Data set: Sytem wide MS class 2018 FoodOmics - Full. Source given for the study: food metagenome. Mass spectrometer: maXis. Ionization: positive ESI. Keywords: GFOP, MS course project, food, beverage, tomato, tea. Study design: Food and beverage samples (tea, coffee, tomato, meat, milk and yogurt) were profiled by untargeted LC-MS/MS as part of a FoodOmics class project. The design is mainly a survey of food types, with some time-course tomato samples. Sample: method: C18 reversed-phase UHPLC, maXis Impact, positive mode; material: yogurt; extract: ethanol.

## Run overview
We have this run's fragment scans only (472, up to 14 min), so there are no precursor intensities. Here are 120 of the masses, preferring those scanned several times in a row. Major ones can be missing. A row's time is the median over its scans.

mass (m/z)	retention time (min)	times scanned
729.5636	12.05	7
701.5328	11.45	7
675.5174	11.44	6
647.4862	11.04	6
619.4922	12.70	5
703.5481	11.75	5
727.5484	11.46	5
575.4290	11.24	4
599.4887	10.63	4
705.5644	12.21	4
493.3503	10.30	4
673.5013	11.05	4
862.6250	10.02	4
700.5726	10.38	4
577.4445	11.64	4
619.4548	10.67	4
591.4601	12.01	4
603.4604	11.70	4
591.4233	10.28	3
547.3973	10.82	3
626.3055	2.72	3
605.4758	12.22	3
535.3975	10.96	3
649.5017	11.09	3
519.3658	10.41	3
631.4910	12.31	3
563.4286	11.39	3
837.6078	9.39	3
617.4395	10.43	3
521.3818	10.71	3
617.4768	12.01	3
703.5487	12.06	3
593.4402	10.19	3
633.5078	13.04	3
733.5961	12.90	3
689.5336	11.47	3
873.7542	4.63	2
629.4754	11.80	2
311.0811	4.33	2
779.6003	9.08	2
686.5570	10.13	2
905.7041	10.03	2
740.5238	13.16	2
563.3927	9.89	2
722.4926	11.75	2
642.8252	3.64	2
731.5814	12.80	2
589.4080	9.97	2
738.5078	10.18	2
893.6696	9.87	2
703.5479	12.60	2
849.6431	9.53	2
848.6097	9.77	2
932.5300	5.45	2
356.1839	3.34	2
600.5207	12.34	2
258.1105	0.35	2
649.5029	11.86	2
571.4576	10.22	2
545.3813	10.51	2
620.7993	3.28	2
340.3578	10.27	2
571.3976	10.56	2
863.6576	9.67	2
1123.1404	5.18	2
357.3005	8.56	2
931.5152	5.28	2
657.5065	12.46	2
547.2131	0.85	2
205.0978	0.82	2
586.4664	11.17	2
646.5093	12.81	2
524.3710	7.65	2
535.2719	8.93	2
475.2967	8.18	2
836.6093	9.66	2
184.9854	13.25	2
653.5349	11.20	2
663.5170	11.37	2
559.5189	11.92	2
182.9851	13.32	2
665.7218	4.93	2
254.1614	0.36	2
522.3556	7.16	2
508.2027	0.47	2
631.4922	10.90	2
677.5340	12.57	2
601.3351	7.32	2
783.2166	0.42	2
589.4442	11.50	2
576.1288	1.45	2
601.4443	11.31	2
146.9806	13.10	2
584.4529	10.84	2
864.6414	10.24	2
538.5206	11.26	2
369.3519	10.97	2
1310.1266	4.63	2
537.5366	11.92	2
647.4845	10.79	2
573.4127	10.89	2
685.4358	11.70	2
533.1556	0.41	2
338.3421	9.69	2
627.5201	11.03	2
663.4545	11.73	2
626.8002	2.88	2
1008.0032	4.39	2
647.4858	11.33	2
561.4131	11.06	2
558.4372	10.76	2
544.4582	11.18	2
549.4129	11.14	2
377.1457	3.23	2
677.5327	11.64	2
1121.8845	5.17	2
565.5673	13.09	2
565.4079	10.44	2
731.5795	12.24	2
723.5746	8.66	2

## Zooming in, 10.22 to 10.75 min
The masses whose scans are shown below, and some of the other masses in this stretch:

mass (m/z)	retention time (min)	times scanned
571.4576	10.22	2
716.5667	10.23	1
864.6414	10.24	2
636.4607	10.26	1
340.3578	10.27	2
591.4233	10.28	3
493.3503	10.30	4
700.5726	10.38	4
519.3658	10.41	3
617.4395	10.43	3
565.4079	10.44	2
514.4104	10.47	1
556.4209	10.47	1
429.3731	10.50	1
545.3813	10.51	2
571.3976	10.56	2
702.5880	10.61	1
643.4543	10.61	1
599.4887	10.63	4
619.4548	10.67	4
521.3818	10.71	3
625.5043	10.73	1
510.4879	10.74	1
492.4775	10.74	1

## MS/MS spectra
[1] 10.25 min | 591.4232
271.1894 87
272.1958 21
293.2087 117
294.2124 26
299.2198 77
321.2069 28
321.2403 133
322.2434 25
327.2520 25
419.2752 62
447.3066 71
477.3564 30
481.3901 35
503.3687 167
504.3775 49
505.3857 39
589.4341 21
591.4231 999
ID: Likely formula C33H60O7 ([M+Na]+, ion C33H60NaO7+).

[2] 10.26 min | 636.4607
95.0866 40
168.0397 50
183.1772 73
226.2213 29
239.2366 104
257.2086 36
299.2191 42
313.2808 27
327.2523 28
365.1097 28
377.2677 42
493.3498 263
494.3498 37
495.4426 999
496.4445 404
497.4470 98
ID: Level 3: PE 28:0 | C33H66NO8P | [M+H]+.
Peak assignments:
- 495.4426 C31H59O4+

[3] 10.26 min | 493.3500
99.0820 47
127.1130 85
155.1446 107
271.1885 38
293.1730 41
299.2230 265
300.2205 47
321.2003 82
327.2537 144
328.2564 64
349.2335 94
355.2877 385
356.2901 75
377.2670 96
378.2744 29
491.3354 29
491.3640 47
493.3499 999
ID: Ion formula C27H50NaO6+; adduct and structure open. This scan alone may not settle the call.

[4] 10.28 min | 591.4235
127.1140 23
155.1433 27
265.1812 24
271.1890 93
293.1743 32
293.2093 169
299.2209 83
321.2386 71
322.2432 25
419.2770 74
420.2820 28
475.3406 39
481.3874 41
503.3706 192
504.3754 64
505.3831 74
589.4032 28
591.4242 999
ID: Likely formula C33H60O7 ([M+Na]+, ion C33H60NaO7+).

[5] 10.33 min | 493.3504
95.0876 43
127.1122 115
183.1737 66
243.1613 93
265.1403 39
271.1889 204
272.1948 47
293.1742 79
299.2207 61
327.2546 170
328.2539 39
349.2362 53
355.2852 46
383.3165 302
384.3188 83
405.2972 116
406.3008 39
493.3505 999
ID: Likely formula C27H50O6 ([M+Na]+, ion C27H50NaO6+).
Peak assignments:
- 127.1122 C8H15O+
- 271.1889 C13H28NaO4+
- 293.1742 C15H26NaO4+
- 299.2207 C15H32NaO4+
- 327.2546 C19H35O4+
- 349.2362 C19H34NaO4+
- 355.2852 C21H39O4+
- 383.3165 C23H43O4+
- 493.3505 C27H50NaO6+ (precursor)

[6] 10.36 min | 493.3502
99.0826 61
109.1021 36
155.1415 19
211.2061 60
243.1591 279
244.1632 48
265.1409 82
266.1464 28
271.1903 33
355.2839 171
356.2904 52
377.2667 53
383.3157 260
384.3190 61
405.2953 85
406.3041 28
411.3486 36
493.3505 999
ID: Ion formula C27H50NaO6+; adduct and structure open.

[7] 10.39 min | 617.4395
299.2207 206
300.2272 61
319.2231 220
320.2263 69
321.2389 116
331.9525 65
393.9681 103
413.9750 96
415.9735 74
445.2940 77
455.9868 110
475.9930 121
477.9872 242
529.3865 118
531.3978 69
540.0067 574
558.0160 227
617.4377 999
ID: Best ion formula, uncertain: C35H62NaO7+.

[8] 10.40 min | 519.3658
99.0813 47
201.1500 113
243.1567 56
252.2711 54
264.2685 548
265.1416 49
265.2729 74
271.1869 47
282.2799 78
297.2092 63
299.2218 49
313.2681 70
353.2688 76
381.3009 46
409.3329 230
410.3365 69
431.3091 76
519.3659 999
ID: Ion formula C29H52NaO6+; adduct and structure open.

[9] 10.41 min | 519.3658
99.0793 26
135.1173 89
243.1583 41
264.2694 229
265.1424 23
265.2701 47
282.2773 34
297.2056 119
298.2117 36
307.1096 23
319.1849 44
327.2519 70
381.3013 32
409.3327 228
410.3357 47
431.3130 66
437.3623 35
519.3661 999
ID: Ion formula C29H52NaO6+; adduct and structure open.
Peak assignments:
- 135.1173 C10H15+
- 243.1583 C11H24NaO4+
- 265.1424 C13H22NaO4+
- 297.2056 C15H30NaO4+
- 327.2519 C17H36NaO4+
- 381.3013 C23H41O4+
- 409.3327 C25H45O4+
- 437.3623 C25H50NaO4+ (loss of C4H2O2)
- 519.3661 C29H52NaO6+ (precursor)

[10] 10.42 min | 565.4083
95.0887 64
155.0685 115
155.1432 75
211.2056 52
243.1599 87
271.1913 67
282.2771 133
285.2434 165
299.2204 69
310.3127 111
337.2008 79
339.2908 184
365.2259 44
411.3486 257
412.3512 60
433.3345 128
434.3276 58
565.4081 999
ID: No formula scored well. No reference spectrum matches.

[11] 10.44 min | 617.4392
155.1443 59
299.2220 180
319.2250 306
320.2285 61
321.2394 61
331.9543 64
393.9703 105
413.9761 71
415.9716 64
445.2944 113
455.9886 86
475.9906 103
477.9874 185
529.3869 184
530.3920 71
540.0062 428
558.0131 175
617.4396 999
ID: Best ion formula, uncertain: C35H62NaO7+.

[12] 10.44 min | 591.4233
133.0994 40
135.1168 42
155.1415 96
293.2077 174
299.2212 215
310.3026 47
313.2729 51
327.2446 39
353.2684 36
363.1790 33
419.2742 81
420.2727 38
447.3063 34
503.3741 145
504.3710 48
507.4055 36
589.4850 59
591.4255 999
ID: Best ion formula, uncertain: C33H60NaO7+. This scan alone may not settle the call.

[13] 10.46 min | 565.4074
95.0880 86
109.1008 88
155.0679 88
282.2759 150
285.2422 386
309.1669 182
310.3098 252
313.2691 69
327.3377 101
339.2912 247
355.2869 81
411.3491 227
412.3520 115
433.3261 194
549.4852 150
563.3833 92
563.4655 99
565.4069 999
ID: No formula scored well. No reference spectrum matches.

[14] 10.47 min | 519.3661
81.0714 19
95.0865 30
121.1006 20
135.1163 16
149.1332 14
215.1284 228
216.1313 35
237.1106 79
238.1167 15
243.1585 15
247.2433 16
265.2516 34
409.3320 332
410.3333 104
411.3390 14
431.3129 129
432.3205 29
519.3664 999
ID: Best ion formula, uncertain: C29H52NaO6+.
Peak assignments:
- 95.0865 C7H11+
- 149.1332 C11H17+
- 215.1284 C11H19O4+
- 237.1106 C11H18NaO4+
- 243.1585 C11H24NaO4+
- 247.2433 C18H31+
- 265.2516 C16H34NaO+
- 519.3664 C29H52NaO6+ (precursor)

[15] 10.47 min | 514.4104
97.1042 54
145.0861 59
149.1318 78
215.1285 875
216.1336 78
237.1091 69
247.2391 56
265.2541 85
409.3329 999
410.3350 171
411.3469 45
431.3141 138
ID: Best ion formula, uncertain: C29H56NO6+.
Peak assignments:
- 145.0861 C7H13O3+
- 215.1285 C11H19O4+
- 265.2541 C18H33O+
- 409.3329 C25H45O4+

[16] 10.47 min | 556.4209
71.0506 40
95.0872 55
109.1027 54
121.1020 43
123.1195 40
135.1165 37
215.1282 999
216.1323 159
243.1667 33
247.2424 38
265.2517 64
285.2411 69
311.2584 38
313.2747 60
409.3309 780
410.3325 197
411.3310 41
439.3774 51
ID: Best ion formula, uncertain: C31H58NO7+.

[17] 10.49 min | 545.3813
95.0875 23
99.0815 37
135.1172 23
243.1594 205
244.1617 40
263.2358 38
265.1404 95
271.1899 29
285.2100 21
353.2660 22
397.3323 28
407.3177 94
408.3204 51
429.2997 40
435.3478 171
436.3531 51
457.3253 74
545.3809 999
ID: Best ion formula, uncertain: C31H54NaO6+.
Peak assignments:
- 99.0815 C6H11O+
- 135.1172 C10H15+
- 243.1594 C13H23O4+
- 263.2358 C16H32NaO+
- 271.1899 C13H28NaO4+
- 397.3323 C24H45O4+
- 407.3177 C25H43O4+
- 429.2997 C25H42NaO4+
- 545.3809 C31H54NaO6+ (precursor)

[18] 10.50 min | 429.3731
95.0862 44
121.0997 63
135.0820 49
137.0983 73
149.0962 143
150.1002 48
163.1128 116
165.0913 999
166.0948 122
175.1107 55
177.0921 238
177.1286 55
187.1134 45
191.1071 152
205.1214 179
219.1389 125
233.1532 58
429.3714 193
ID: Likely formula C29H48O2 ([M+H]+, ion C29H49O2+).
Peak assignments:
- 95.0862 C7H11+
- 149.0962 C10H13O+
- 163.1128 C11H15O+
- 165.0913 C10H13O2+
- 177.0921 C11H13O2+
- 177.1286 C12H17O+
- 187.1134 C13H15O+
- 191.1071 C12H15O2+
- 219.1389 C14H19O2+
- 429.3714 C29H49O2+ (precursor)

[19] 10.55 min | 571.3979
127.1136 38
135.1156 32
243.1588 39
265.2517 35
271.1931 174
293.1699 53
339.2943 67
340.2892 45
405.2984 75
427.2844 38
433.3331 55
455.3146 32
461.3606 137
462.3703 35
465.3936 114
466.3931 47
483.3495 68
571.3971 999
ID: Ion formula C33H56NaO6+; adduct and structure open. This scan alone may not settle the call.

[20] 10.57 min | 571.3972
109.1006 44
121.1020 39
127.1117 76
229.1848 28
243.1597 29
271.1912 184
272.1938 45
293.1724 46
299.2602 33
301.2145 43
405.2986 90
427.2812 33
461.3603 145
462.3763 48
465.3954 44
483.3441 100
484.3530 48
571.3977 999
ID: Best ion formula, uncertain: C33H56NaO6+.
Peak assignments:
- 121.1020 C9H13+
- 127.1117 C8H15O+
- 243.1597 C13H23O4+
- 271.1912 C15H27O4+
- 299.2602 C18H35O3+
- 301.2145 C18H30NaO2+
- 405.2986 C23H42NaO4+
- 465.3954 C29H53O4+
- 484.3530 C29H49NaO4+•
- 571.3977 C33H56NaO6+ (precursor)

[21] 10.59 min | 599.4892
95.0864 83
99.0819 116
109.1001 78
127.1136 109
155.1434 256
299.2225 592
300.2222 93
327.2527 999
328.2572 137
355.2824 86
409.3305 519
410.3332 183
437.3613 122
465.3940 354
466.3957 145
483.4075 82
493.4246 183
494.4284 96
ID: Small ions: 155.1434 C10H19O+, 95.0864 C7H11+. No formula scored well. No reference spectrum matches.

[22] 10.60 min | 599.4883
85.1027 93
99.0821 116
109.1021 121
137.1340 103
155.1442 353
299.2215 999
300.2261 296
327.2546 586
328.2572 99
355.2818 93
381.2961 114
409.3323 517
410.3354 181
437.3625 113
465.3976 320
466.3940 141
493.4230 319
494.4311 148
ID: Small ions: 155.1442 C10H19O+, 109.1021 C8H13+. No formula scored well. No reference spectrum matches.

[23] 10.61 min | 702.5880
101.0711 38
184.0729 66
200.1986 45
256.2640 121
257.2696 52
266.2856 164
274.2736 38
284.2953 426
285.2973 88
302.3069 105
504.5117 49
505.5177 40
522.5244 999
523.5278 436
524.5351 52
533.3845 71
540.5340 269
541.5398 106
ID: Tentatively the lipid HexCer 34:0;O2 (C40H79NO8, [M+H]+).

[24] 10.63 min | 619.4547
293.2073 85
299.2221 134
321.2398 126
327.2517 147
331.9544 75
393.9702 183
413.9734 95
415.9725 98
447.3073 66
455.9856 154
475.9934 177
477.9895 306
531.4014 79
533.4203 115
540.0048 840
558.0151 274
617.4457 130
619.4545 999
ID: Best ion formula, uncertain: C35H64NaO7+. This scan alone may not settle the call. Some main peaks are unassigned, so the spectrum may be mixed.

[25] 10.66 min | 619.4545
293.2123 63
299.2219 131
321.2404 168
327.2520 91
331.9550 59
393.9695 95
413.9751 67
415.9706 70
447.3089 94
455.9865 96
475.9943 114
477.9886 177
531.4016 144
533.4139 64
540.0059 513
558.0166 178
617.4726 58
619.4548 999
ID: Best ion formula, uncertain: C35H64NaO7+.

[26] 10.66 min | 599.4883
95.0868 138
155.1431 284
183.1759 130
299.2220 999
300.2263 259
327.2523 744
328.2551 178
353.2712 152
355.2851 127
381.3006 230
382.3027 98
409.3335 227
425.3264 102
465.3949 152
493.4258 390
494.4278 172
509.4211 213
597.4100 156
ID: Best ion formula, uncertain: C35H67O7+.
Peak assignments:
- 95.0868 C7H11+
- 155.1431 C10H19O+
- 183.1759 C12H23O+
- 299.2220 C17H31O4+
- 353.2712 C21H37O4+
- 355.2851 C21H39O4+
- 381.3006 C23H41O4+
- 409.3335 C25H45O4+
- 425.3264 C25H45O5+
- 465.3949 C29H53O4+
- 493.4258 C31H57O4+
- 509.4211 C31H57O5+ (loss of C4H10O2)

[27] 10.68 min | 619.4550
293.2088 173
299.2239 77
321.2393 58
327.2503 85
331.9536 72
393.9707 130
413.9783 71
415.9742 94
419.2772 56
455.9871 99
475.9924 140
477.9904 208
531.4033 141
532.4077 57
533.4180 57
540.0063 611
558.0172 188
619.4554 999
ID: Best ion formula, uncertain: C35H64NaO7+.

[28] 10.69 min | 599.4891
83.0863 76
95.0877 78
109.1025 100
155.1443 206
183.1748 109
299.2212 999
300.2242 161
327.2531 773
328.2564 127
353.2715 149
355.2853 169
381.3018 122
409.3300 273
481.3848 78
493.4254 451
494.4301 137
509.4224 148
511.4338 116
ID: Best ion formula, uncertain: C35H67O7+.

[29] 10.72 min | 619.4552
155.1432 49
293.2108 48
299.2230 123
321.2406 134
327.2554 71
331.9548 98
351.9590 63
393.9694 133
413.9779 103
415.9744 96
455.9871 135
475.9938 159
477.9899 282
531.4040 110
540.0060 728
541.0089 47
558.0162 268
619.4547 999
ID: Best ion formula, uncertain: C35H64NaO7+. This scan alone may not settle the call. Some main peaks are unassigned, so the spectrum may be mixed.

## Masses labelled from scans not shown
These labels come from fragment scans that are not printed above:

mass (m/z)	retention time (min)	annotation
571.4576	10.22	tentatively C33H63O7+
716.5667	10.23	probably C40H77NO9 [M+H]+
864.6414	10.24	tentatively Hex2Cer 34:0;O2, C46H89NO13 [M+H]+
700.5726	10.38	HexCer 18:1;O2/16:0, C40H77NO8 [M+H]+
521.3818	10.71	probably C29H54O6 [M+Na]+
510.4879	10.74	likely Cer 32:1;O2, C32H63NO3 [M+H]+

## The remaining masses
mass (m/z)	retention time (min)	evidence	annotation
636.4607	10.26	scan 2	PE 28:0, C33H66NO8P [M+H]+
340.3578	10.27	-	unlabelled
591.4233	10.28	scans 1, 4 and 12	probably C33H60O7 [M+Na]+
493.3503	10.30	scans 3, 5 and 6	probably C27H50O6 [M+Na]+
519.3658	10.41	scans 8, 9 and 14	probably C29H52NaO6+
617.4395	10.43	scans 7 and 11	tentatively C35H62NaO7+
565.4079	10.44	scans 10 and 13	unlabelled
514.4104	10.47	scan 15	tentatively C29H56NO6+
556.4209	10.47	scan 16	tentatively C31H58NO7+
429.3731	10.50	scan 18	probably C29H48O2 [M+H]+
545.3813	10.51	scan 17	tentatively C31H54NaO6+
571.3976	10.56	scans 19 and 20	probably C33H56NaO6+
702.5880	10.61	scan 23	tentatively HexCer 34:0;O2, C40H79NO8 [M+H]+
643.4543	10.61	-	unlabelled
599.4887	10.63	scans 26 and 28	tentatively C35H67O7+
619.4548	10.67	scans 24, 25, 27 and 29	tentatively C35H64NaO7+ (the spectrum may be mixed)
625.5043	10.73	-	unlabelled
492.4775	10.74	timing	probably [M+H-H2O]+ of the molecule that gives 510.4879 (likely Cer 32:1;O2)

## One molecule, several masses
- At 10.74 min, 2 masses probably come from one molecule, likely Cer 32:1;O2 (C32H63NO3): 510.4879 [M+H]+ and 492.4775 [M+H-H2O]+.